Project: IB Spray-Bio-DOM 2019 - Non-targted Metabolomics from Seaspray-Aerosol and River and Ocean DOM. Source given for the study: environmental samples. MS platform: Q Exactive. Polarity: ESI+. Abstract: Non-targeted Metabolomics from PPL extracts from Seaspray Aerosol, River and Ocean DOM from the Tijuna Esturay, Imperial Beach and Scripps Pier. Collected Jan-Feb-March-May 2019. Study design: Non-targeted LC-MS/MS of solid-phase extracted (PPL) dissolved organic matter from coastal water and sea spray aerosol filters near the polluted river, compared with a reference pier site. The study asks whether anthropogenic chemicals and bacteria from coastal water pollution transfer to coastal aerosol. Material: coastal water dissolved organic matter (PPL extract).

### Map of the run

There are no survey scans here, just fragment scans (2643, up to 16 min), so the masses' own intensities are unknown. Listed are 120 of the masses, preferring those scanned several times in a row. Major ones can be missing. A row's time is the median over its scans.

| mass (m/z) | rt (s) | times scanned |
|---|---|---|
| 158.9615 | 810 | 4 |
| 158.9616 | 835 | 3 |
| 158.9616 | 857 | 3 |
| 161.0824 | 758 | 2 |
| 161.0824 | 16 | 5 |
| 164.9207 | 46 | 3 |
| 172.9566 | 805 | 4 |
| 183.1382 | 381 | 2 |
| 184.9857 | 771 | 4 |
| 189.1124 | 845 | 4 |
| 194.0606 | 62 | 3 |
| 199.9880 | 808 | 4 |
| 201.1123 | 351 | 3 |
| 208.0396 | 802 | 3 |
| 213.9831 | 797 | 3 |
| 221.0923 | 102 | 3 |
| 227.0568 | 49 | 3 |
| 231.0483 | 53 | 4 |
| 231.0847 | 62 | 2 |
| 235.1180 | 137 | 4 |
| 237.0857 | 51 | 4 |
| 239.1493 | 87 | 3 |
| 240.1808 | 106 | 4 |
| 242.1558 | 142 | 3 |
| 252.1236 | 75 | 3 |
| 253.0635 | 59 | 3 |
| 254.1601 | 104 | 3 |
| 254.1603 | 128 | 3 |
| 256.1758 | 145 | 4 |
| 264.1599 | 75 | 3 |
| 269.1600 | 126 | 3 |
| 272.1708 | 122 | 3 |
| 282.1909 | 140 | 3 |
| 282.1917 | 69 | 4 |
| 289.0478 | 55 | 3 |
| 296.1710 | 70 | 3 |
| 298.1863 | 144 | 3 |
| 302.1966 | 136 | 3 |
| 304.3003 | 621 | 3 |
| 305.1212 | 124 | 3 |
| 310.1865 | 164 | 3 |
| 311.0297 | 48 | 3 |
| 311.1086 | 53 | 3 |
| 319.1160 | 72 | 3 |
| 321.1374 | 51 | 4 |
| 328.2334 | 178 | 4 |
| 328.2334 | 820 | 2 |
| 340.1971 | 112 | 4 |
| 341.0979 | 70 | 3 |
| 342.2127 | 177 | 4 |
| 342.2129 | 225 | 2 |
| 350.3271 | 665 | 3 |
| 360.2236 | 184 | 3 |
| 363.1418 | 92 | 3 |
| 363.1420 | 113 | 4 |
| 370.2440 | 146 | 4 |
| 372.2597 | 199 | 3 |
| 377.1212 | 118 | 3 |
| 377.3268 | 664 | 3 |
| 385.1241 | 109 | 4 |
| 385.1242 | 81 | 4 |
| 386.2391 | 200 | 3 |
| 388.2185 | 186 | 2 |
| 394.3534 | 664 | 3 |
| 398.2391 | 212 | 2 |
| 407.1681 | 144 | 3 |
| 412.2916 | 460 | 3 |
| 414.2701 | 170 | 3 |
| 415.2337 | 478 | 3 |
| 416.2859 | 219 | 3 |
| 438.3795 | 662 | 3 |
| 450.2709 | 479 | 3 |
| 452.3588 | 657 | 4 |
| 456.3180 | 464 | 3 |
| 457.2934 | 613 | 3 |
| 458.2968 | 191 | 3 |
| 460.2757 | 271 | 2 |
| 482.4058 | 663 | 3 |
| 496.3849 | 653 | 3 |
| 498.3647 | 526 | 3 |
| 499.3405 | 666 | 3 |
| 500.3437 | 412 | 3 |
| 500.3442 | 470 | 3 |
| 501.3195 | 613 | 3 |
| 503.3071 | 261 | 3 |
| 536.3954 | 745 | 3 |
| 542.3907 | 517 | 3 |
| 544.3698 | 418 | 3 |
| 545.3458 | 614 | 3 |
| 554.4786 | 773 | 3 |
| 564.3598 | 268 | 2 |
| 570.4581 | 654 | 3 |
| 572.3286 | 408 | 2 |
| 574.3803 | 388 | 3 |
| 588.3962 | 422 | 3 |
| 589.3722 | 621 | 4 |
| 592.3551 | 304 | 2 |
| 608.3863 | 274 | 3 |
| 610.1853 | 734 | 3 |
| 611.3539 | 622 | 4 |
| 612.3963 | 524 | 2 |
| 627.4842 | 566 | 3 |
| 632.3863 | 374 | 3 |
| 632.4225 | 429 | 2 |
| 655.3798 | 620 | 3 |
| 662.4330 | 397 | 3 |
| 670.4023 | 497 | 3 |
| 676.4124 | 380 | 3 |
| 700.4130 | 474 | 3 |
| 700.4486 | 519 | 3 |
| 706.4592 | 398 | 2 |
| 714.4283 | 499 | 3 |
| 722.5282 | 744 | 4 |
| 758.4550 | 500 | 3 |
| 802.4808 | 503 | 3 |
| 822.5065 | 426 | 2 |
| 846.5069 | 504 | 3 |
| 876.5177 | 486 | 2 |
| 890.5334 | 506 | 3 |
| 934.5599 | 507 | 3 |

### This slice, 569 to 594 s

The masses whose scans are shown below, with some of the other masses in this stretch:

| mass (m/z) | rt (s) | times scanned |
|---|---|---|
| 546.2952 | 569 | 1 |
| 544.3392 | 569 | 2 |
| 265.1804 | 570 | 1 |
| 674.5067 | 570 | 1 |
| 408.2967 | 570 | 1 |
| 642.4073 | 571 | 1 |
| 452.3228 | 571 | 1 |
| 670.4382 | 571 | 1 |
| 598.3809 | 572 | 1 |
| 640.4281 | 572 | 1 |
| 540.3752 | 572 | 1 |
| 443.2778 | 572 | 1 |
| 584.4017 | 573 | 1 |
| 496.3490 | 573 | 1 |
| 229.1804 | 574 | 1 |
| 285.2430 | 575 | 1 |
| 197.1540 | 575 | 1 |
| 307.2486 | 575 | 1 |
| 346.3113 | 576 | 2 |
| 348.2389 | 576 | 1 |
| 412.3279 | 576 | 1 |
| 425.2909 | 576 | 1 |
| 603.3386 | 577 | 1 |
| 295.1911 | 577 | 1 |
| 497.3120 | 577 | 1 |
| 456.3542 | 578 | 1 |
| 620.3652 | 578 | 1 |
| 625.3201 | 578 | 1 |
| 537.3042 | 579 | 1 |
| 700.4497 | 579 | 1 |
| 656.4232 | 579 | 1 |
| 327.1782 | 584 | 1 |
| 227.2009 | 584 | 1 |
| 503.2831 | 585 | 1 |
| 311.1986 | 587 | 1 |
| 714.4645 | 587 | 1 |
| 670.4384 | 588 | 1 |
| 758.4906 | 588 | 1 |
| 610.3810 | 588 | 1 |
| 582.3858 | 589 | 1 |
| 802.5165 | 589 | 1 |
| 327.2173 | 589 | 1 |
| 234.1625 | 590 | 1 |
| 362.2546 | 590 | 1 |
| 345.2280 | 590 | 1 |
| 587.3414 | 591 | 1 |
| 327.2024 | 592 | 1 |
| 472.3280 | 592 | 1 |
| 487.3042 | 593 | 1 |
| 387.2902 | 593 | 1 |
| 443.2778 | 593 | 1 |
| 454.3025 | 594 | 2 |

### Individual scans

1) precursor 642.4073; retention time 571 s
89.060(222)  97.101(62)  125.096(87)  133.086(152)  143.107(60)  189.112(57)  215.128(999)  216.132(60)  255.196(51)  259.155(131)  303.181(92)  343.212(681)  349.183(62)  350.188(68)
Formula candidates: C30H60NO13+, score 0.64. The first would be C30H56O13 as [M+NH4]+. If C30H60NO13+: peaks explained: 343.212 C18H31O6+, 303.181 C15H27O6+, 259.155 C13H23O5+, 255.196 C15H27O3+, 215.128 C11H19O4+, 189.112 C9H17O4+, 143.107 C8H15O2+, 125.096 C8H13O+, 97.101 C7H13+, 89.060 C4H9O2+.

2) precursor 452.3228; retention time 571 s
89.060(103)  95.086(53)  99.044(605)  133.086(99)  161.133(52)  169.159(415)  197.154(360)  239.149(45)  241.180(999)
Tentative composition C22H46NO8+. (p = 0.66).
Peak assignments:
- 89.060 = C4H9O2+
- 95.086 = C7H11+
- 99.044 = C5H7O2+
- 161.133 = C12H17+
- 169.159 = C11H21O+
- 197.154 = C12H21O2+
- 239.149 = C10H23O6+
- 241.180 = C14H25O3+

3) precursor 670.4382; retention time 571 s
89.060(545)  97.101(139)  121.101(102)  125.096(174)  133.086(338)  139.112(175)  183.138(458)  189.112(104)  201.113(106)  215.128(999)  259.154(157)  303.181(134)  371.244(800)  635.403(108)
Likely formula C32H60O13 ([M+NH4]+, ion C32H64NO13+). (p = 0.93).
Peak assignments:
- 89.060 = C4H9O2+
- 97.101 = C7H13+
- 121.101 = C9H13+
- 125.096 = C8H13O+
- 139.112 = C9H15O+
- 183.138 = C11H19O2+
- 189.112 = C9H17O4+
- 201.113 = C10H17O4+
- 215.128 = C11H19O4+
- 259.154 = C13H23O5+
- 303.181 = C15H27O6+
- 635.403 = C32H59O12+ loss of H2O + NH3

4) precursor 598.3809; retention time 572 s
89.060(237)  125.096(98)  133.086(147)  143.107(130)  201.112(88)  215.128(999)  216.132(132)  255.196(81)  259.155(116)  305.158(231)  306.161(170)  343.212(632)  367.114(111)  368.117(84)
Small ions: 143.107 C8H15O2+, 125.096 C8H13O+, 89.060 C4H9O2+. Possible markers: 89.060 (polyethylene glycol unit).

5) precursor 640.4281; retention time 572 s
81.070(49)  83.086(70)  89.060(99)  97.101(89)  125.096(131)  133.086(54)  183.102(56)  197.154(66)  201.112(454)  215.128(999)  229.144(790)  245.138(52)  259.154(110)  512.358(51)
Formula candidates: C31H62NO12+, score 0.78. The first would be C31H58O12 as [M+NH4]+. If C31H62NO12+: peaks explained: 512.358 C28H50NO7+, 259.154 C13H23O5+, 245.138 C12H21O5+, 229.144 C12H21O4+, 215.128 C11H19O4+, 201.112 C10H17O4+, 197.154 C12H21O2+, 183.102 C10H15O3+, 125.096 C8H13O+, 97.101 C7H13+, 89.060 C4H9O2+, 83.086 C6H11+, 81.070 C6H9+.

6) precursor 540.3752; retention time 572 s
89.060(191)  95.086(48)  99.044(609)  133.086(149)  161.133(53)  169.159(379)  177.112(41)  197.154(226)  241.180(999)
Tentative composition C26H54NO10+. (p = 0.85).
Peak assignments:
- 89.060 = C4H9O2+
- 95.086 = C7H11+
- 99.044 = C5H7O2+
- 161.133 = C12H17+
- 169.159 = C11H21O+
- 197.154 = C12H21O2+
- 241.180 = C14H25O3+

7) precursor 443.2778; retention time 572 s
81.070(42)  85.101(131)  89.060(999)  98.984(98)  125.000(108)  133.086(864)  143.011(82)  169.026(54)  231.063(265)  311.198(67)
[M+H]+ of C20H43O8P; a weak lead is CCCCCCCCCCCCOCCOCCOCCOCCOP(=O)(O)O or something close to it. (p = 0.57). Likely class: Organic phosphoric acids and derivatives.
Peak assignments:
- 81.070 = C6H9+
- 85.101 = C6H13+
- 89.060 = C4H9O2+
- 98.984 = H4O4P+
- 125.000 = C2H6O4P+
- 143.011 = C2H8O5P+
- 169.026 = C4H10O5P+
- 231.063 = C6H16O7P+
- 311.198 = C14H32O5P+

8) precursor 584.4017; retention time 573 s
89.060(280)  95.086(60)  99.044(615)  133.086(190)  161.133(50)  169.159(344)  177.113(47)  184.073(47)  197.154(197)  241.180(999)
Likely formula C28H54O11 ([M+NH4]+, ion C28H58NO11+). (p = 0.94).
Peak assignments:
- 89.060 = C4H9O2+
- 95.086 = C7H11+
- 99.044 = C5H7O2+
- 161.133 = C12H17+
- 169.159 = C11H21O+
- 197.154 = C12H21O2+
- 241.180 = C14H25O3+

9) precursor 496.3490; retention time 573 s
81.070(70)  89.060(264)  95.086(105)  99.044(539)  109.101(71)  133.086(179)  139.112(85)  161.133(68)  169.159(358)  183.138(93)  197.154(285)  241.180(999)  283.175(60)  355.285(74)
Tentative composition C24H50NO9+. (p = 0.59).
Peak assignments:
- 81.070 = C6H9+
- 89.060 = C4H9O2+
- 95.086 = C7H11+
- 99.044 = C5H7O2+
- 109.101 = C8H13+
- 139.112 = C9H15O+
- 161.133 = C12H17+
- 169.159 = C11H21O+
- 183.138 = C11H19O2+
- 197.154 = C12H21O2+
- 241.180 = C14H25O3+
- 283.175 = C12H27O7+
- 355.285 = C21H39O4+

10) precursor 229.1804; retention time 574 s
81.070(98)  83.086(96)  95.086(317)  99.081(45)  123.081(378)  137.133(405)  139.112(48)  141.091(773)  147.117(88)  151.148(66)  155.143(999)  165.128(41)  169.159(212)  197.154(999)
Likely formula C13H24O3 ([M+H]+, ion C13H25O3+). (p = 0.99).
Peak assignments:
- 81.070 = C6H9+
- 83.086 = C6H11+
- 95.086 = C7H11+
- 99.081 = C6H11O+
- 123.081 = C8H11O+
- 137.133 = C10H17+ loss of C3H8O3
- 139.112 = C9H15O+ loss of C4H10O2
- 141.091 = C8H13O2+ loss of C5H12O
- 147.117 = C11H15+
- 151.148 = C11H19+ loss of C2H6O3
- 155.143 = C10H19O+ loss of C3H6O2
- 165.128 = C11H17O+
- 169.159 = C11H21O+ loss of C2H4O2
- 197.154 = C12H21O2+ loss of CH4O

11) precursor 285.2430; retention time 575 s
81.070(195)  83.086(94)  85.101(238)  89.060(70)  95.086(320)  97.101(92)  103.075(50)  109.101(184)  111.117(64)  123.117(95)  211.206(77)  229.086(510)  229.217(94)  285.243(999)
Composition C17H33O3+; not identified further. Possibly formed in the source. (p = 1.00).
Peak assignments:
- 81.070 = C6H9+
- 83.086 = C6H11+
- 85.101 = C6H13+
- 95.086 = C7H11+
- 97.101 = C7H13+
- 103.075 = C5H11O2+
- 109.101 = C8H13+
- 111.117 = C8H15+
- 123.117 = C9H15+
- 211.206 = C14H27O+ loss of C3H6O2
- 229.217 = C14H29O2+ loss of C3H4O
- 285.243 = C17H33O3+ precursor

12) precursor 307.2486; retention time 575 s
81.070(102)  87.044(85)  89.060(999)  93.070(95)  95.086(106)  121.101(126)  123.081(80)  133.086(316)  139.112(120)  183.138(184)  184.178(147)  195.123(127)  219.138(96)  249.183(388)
Tentative composition C16H35O5+. (p = 0.85). Likely class: Organooxygen compounds.
Possible structures for C16H34O5 [M+H]+ (probability):
- CCCCCCCCOCCOCCOCCOCCO 50%
- none of these 50%
Peak assignments:
- 81.070 = C6H9+
- 87.044 = C4H7O2+
- 89.060 = C4H9O2+
- 93.070 = C7H9+
- 95.086 = C7H11+
- 121.101 = C9H13+
- 123.081 = C8H11O+
- 139.112 = C9H15O+
- 195.123 = C8H19O5+

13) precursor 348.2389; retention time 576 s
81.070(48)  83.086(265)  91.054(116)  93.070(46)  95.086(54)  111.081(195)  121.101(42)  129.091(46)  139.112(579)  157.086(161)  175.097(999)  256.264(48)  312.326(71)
Likely formula C17H30O6 ([M+NH4]+, ion C17H34NO6+). (p = 0.98).
Peak assignments:
- 81.070 = C6H9+
- 83.086 = C6H11+
- 91.054 = C7H7+
- 93.070 = C7H9+
- 95.086 = C7H11+
- 111.081 = C7H11O+
- 121.101 = C9H13+
- 129.091 = C7H13O2+
- 139.112 = C9H15O+
- 157.086 = C8H13O3+
- 175.097 = C8H15O4+

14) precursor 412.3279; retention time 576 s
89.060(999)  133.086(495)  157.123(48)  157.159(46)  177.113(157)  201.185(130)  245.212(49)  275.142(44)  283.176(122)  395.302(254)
Likely formula C20H42O7 ([M+NH4]+, ion C20H46NO7+). (p = 0.99). Likely class: Organooxygen compounds.
Possible structures for C20H42O7 [M+NH4]+ (probability):
- CCCCCCCCOCCOCCOCCOCCOCCOCCO 38%
- CCCCC(CC)COCCOCCOCCOCCOCCOCCO 4%
- none of these 58%
Peak assignments:
- 89.060 = C4H9O2+
- 157.123 = C9H17O2+
- 157.159 = C10H21O+
- 201.185 = C12H25O2+
- 283.176 = C12H27O7+
- 395.302 = C20H43O7+ loss of NH3

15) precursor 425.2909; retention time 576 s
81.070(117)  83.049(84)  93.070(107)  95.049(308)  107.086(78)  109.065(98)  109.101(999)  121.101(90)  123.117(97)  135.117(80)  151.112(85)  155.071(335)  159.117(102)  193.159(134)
Composition C24H41O6+; not identified further. (p = 1.00).
Peak assignments:
- 81.070 = C6H9+
- 83.049 = C5H7O+
- 93.070 = C7H9+
- 95.049 = C6H7O+
- 107.086 = C8H11+
- 109.065 = C7H9O+
- 109.101 = C8H13+
- 121.101 = C9H13+
- 123.117 = C9H15+
- 135.117 = C10H15+
- 151.112 = C10H15O+
- 155.071 = C8H11O3+
- 159.117 = C12H15+
- 193.159 = C13H21O+

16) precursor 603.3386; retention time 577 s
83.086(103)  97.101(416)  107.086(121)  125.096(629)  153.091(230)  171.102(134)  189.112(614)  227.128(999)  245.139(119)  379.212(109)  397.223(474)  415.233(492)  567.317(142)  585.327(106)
Composition C30H51O12+; not identified further. (p = 0.97).
Peak assignments:
- 83.086 = C6H11+
- 97.101 = C7H13+
- 107.086 = C8H11+
- 125.096 = C8H13O+
- 153.091 = C9H13O2+
- 171.102 = C9H15O3+
- 189.112 = C9H17O4+
- 227.128 = C12H19O4+
- 245.139 = C12H21O5+
- 379.212 = C21H31O6+
- 397.223 = C21H33O7+
- 415.233 = C21H35O8+
- 567.317 = C30H47O10+ loss of 2 H2O
- 585.327 = C30H49O11+ loss of H2O

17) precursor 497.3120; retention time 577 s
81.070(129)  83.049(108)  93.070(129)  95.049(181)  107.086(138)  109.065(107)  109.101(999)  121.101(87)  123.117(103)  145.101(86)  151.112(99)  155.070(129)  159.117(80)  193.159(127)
Likely formula C27H44O8 ([M+H]+, ion C27H45O8+). (p = 0.85).
Peak assignments:
- 81.070 = C6H9+
- 83.049 = C5H7O+
- 93.070 = C7H9+
- 95.049 = C6H7O+
- 107.086 = C8H11+
- 109.065 = C7H9O+
- 109.101 = C8H13+
- 121.101 = C9H13+
- 123.117 = C9H15+
- 145.101 = C11H13+
- 151.112 = C10H15O+
- 155.070 = C8H11O3+
- 159.117 = C12H15+
- 193.159 = C13H21O+

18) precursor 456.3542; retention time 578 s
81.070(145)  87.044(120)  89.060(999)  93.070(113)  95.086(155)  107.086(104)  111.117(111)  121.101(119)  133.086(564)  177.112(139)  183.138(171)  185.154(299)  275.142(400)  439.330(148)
Likely formula C22H46O8 ([M+NH4]+, ion C22H50NO8+). (p = 0.89). Likely class: Organooxygen compounds.
Possible structures for C22H46O8 [M+NH4]+ (probability):
- CCCCCCCCOCCOCCOCCOCCOCCOCCOCCO 28%
- CCCCC(CC)COCCOCCOCCOCCOCCOCCOCCO 3%
- none of these 69%
Peak assignments:
- 81.070 = C6H9+
- 87.044 = C4H7O2+
- 89.060 = C4H9O2+
- 93.070 = C7H9+
- 95.086 = C7H11+
- 107.086 = C8H11+
- 111.117 = C8H15+
- 121.101 = C9H13+
- 183.138 = C11H19O2+
- 185.154 = C11H21O2+

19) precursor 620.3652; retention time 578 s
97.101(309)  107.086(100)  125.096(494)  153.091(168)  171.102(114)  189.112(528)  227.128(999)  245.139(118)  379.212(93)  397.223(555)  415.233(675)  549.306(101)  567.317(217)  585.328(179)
Tentative composition C30H54NO12+.
Peak assignments:
- 97.101 = C7H13+
- 107.086 = C8H11+
- 125.096 = C8H13O+
- 153.091 = C9H13O2+
- 171.102 = C9H15O3+
- 189.112 = C9H17O4+
- 227.128 = C12H19O4+
- 245.139 = C12H21O5+
- 397.223 = C21H33O7+
- 415.233 = C21H35O8+
- 549.306 = C30H45O9+
- 567.317 = C30H47O10+ loss of 2 H2O + NH3
- 585.328 = C30H49O11+ loss of H2O + NH3

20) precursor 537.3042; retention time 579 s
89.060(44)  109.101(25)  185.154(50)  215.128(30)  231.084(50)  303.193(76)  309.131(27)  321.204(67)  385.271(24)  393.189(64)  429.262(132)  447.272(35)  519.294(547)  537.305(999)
Likely formula C27H46O9 ([M+Na]+, ion C27H46NaO9+). (p = 0.95).
Peak assignments:
- 89.060 = C4H9O2+
- 109.101 = C8H13+
- 185.154 = C11H21O2+
- 215.128 = C11H19O4+
- 231.084 = C8H16NaO6+
- 303.193 = C17H28NaO3+
- 309.131 = C14H22NaO6+
- 321.204 = C17H30NaO4+
- 385.271 = C23H38NaO3+
- 393.189 = C19H30NaO7+
- 429.262 = C24H38NaO5+
- 447.272 = C24H40NaO6+ loss of C3H6O3
- 519.294 = C27H44NaO8+ loss of H2O
- 537.305 = C27H46NaO9+ precursor

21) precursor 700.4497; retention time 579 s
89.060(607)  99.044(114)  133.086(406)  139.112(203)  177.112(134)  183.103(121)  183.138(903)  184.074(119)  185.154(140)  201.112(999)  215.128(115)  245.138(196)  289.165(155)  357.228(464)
Tentative composition C33H66NO14+. (p = 0.56).
Peak assignments:
- 89.060 = C4H9O2+
- 99.044 = C5H7O2+
- 139.112 = C9H15O+
- 183.138 = C11H19O2+
- 185.154 = C11H21O2+
- 201.112 = C10H17O4+
- 215.128 = C11H19O4+
- 245.138 = C12H21O5+
- 289.165 = C14H25O6+
- 357.228 = C19H33O6+

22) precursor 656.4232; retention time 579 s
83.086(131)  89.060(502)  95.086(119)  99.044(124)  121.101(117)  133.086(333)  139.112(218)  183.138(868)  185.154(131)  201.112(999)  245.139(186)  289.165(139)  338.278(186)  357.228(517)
Formula candidates: C31H62NO13+, score 0.60. The first would be C31H58O13 as [M+NH4]+. If C31H62NO13+: fragment formulas: 357.228 C19H33O6+, 289.165 C14H25O6+, 245.139 C12H21O5+, 201.112 C10H17O4+, 185.154 C11H21O2+, 183.138 C11H19O2+, 139.112 C9H15O+, 121.101 C9H13+, 99.044 C5H7O2+, 95.086 C7H11+, 89.060 C4H9O2+, 83.086 C6H11+.

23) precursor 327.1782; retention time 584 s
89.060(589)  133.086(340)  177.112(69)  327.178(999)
Likely formula C15H28O6 ([M+Na]+, ion C15H28NaO6+). Another ion of the same compound would help confirm this. (p = 0.75).
Peak assignments:
- 89.060 = C4H9O2+
- 327.178 = C15H28NaO6+ precursor

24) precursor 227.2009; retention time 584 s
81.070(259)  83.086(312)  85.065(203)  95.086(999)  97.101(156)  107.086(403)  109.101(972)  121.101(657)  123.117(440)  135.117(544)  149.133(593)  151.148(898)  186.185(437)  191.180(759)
Composition C14H27O2+; not identified further. (p = 1.00).
Peak assignments:
- 81.070 = C6H9+
- 83.086 = C6H11+
- 85.065 = C5H9O+
- 95.086 = C7H11+
- 97.101 = C7H13+
- 107.086 = C8H11+
- 109.101 = C8H13+
- 121.101 = C9H13+
- 123.117 = C9H15+
- 149.133 = C11H17+
- 151.148 = C11H19+ loss of C3H8O2
- 191.180 = C14H23+ loss of 2 H2O

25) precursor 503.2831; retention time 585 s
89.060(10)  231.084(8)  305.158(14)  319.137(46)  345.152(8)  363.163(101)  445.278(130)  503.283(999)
Tentative composition C23H44NaO10+. Another ion of the same compound would help confirm this. (p = 0.72).
Peak assignments:
- 89.060 = C4H9O2+
- 231.084 = C8H16NaO6+
- 305.158 = C12H26NaO7+
- 319.137 = C12H24NaO8+
- 345.152 = C14H26NaO8+
- 363.163 = C14H28NaO9+
- 445.278 = C21H42NaO8+ loss of C2H2O2
- 503.283 = C23H44NaO10+ precursor

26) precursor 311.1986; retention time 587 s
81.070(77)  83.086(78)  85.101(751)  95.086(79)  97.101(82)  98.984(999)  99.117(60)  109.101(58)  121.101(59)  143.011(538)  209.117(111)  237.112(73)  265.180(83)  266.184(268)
Likely formula C14H31O5P ([M+H]+, ion C14H32O5P+). (p = 0.84).
Peak assignments:
- 81.070 = C6H9+
- 83.086 = C6H11+
- 85.101 = C6H13+
- 95.086 = C7H11+
- 97.101 = C7H13+
- 98.984 = H4O4P+
- 99.117 = C7H15+
- 109.101 = C8H13+
- 121.101 = C9H13+
- 143.011 = C2H8O5P+

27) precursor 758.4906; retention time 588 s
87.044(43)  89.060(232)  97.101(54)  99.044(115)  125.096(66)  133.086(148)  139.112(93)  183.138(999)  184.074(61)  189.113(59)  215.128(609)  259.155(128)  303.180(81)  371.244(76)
Formula candidates: C36H72NO15+, score 0.72. The first would be C36H68O15 as [M+NH4]+. If C36H72NO15+: assigned product ions: 371.244 C20H35O6+, 303.180 C15H27O6+, 259.155 C13H23O5+, 215.128 C11H19O4+, 189.113 C9H17O4+, 183.138 C11H19O2+, 139.112 C9H15O+, 125.096 C8H13O+, 99.044 C5H7O2+, 97.101 C7H13+, 89.060 C4H9O2+, 87.044 C4H7O2+.

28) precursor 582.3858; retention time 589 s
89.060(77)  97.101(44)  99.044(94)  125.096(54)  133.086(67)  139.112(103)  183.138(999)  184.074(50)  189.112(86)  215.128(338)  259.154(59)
Likely formula C28H52O11 ([M+NH4]+, ion C28H56NO11+). (p = 0.95).
Peak assignments:
- 89.060 = C4H9O2+
- 97.101 = C7H13+
- 99.044 = C5H7O2+
- 125.096 = C8H13O+
- 139.112 = C9H15O+
- 183.138 = C11H19O2+
- 189.112 = C9H17O4+
- 215.128 = C11H19O4+
- 259.154 = C13H23O5+

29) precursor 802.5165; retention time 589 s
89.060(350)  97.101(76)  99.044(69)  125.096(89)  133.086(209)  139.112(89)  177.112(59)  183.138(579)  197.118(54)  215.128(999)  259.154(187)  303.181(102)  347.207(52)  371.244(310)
Small ions: 139.112 C9H15O+, 125.096 C8H13O+, 99.044 C5H7O2+, 97.101 C7H13+, 89.060 C4H9O2+. Possible markers: 89.060 (polyethylene glycol unit).

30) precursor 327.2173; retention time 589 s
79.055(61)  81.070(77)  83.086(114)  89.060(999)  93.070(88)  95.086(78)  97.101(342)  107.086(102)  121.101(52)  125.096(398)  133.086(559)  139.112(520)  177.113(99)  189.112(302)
Tentative composition C18H31O5+. (p = 0.72).
Peak assignments:
- 79.055 = C6H7+
- 81.070 = C6H9+
- 83.086 = C6H11+
- 93.070 = C7H9+
- 95.086 = C7H11+
- 97.101 = C7H13+
- 107.086 = C8H11+
- 121.101 = C9H13+
- 125.096 = C8H13O+
- 139.112 = C9H15O+
- 189.112 = C9H17O4+

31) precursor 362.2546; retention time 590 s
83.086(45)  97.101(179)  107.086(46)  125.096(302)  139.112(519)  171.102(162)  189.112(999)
Likely formula C18H32O6 ([M+NH4]+, ion C18H36NO6+). (p = 0.98). Likely class: Fatty Acyls.
Possible structures for C18H32O6 [M+NH4]+ (probability):
- O=C(O)CCCCCCCCOC(=O)CCCCCCCC(=O)O (in silico) 10%
- none of these 90%
Peak assignments:
- 83.086 = C6H11+
- 97.101 = C7H13+
- 107.086 = C8H11+
- 125.096 = C8H13O+
- 139.112 = C9H15O+
- 171.102 = C9H15O3+
- 189.112 = C9H17O4+

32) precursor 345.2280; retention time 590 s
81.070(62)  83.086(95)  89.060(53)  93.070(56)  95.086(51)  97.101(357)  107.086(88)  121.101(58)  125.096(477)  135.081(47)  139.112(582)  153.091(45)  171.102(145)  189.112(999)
Comes out with scan 31, and the two masses fit one molecule, C18H32O6, as [M+NH4]+ there and [M+H]+ here. So this ion is probably C18H33O6+.
Peak assignments:
- 81.070 = C6H9+
- 83.086 = C6H11+
- 89.060 = C4H9O2+
- 93.070 = C7H9+
- 95.086 = C7H11+
- 97.101 = C7H13+
- 107.086 = C8H11+
- 121.101 = C9H13+
- 125.096 = C8H13O+
- 135.081 = C9H11O+
- 139.112 = C9H15O+
- 153.091 = C9H13O2+
- 171.102 = C9H15O3+
- 189.112 = C9H17O4+

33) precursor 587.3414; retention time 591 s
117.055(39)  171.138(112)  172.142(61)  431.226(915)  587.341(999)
Elutes with scan 28, and together they fit one molecule, C28H52O11, as [M+NH4]+ there and [M+Na]+ here. That would make the ion C28H52NaO11+.
Peak assignments:
- 117.055 = C5H9O3+
- 171.138 = C10H19O2+
- 431.226 = C19H36NaO9+
- 587.341 = C28H52NaO11+ precursor

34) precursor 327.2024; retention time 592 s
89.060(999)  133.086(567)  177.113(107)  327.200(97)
Tentatively heptaethylene glycol, OCCOCCOCCOCCOCCOCCOCCO (C14H30O8, [M+H]+). (p = 0.50).
Possible structures for C14H30O8 [M+H]+ (probability):
- heptaethylene glycol, OCCOCCOCCOCCOCCOCCOCCO 50%
- none of these 50%
Peak assignments:
- 89.060 = C4H9O2+
- 327.200 = C14H31O8+ precursor

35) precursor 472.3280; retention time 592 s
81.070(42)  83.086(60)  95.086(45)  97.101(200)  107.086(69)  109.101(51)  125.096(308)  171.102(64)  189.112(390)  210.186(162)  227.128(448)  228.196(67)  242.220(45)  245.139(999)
Tentative composition C25H46NO7+. (p = 0.53).
Peak assignments:
- 81.070 = C6H9+
- 83.086 = C6H11+
- 95.086 = C7H11+
- 97.101 = C7H13+
- 107.086 = C8H11+
- 109.101 = C8H13+
- 125.096 = C8H13O+
- 171.102 = C9H15O3+
- 189.112 = C9H17O4+
- 210.186 = C13H24NO+
- 227.128 = C12H19O4+
- 228.196 = C13H26NO2+
- 245.139 = C12H21O5+

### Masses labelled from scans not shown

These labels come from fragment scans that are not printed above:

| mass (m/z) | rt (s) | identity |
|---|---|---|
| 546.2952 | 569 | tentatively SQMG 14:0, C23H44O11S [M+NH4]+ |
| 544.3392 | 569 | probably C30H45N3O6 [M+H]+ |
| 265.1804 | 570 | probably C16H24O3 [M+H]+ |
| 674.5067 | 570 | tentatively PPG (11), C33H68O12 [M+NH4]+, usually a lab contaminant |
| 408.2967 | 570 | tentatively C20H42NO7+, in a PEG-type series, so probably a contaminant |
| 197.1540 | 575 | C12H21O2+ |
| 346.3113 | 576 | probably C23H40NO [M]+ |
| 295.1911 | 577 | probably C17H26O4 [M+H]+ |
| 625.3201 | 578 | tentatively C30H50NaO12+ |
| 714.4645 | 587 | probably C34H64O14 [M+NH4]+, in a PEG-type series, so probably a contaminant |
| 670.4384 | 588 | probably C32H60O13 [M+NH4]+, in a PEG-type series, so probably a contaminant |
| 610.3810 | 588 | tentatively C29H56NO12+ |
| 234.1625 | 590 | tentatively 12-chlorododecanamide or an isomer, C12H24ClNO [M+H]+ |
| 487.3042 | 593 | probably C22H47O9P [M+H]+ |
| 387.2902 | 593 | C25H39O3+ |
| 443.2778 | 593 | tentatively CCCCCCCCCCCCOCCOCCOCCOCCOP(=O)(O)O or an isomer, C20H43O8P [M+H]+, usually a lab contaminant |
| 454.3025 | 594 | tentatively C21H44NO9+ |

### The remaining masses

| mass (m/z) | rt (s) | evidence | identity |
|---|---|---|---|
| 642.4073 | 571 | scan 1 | not assigned |
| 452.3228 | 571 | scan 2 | tentatively C22H46NO8+, in a PEG-type series, so probably a contaminant |
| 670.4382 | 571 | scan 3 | probably C32H60O13 [M+NH4]+, in a PEG-type series, so probably a contaminant |
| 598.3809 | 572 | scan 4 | not assigned |
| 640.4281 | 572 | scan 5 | not assigned |
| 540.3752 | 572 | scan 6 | tentatively C26H54NO10+, in a PEG-type series, so probably a contaminant |
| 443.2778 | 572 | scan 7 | tentatively CCCCCCCCCCCCOCCOCCOCCOCCOP(=O)(O)O or an isomer, C20H43O8P [M+H]+, usually a lab contaminant |
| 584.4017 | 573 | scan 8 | probably C28H54O11 [M+NH4]+, in a PEG-type series, so probably a contaminant |
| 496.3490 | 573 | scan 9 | tentatively C24H50NO9+, in a PEG-type series, so probably a contaminant |
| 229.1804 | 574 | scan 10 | probably C13H24O3 [M+H]+ |
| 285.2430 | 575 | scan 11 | C17H33O3+ |
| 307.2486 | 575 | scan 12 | tentatively C16H35O5+ |
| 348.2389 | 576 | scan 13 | probably C17H30O6 [M+NH4]+ |
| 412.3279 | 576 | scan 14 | probably C20H42O7 [M+NH4]+ |
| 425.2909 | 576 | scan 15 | C24H41O6+ |
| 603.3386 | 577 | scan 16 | C30H51O12+ |
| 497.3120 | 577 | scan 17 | probably C27H44O8 [M+H]+ |
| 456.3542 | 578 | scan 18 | probably C22H46O8 [M+NH4]+ |
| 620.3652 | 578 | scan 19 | tentatively C30H54NO12+ |
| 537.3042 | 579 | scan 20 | probably C27H46O9 [M+Na]+ |
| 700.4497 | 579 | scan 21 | tentatively C33H66NO14+, in a PEG-type series, so probably a contaminant |
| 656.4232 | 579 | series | likely an ethoxylated polymer, in a series 44.026 Da apart in neutral mass |
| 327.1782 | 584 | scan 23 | probably C15H28O6 [M+Na]+ |
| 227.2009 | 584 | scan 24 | C14H27O2+ |
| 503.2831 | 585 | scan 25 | tentatively C23H44NaO10+ |
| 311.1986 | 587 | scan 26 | probably C14H31O5P [M+H]+ |
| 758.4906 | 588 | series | likely an ethoxylated polymer, in a series 44.026 Da apart in neutral mass |
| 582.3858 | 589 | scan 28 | probably C28H52O11 [M+NH4]+ |
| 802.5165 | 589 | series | likely an ethoxylated polymer, in a series 44.026 Da apart in neutral mass |
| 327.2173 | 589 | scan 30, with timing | probably [M+H-H2O]+ of the molecule that gives 345.2280 (C18H32O6) |
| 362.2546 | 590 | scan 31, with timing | probably [M+NH4]+ of the molecule that gives 345.2280 (C18H32O6) |
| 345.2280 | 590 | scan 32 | probably C18H32O6 [M+H]+ |
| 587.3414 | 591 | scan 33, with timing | probably [M+Na]+ of the molecule that gives 582.3858 (C28H52O11) |
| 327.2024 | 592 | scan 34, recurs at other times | tentatively heptaethylene glycol, C14H30O8 [M+H]+, usually a lab contaminant (perhaps background, or a peak's tail) |
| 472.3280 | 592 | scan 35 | tentatively C25H46NO7+ |

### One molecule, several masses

- At 589 s, 2 masses probably come from one molecule, C28H52O11: 582.3858 [M+NH4]+ and 587.3414 [M+Na]+.
- At 590 s, 3 masses probably come from one molecule, C18H32O6: 345.2280 [M+H]+, 362.2546 [M+NH4]+ and 327.2173 [M+H-H2O]+.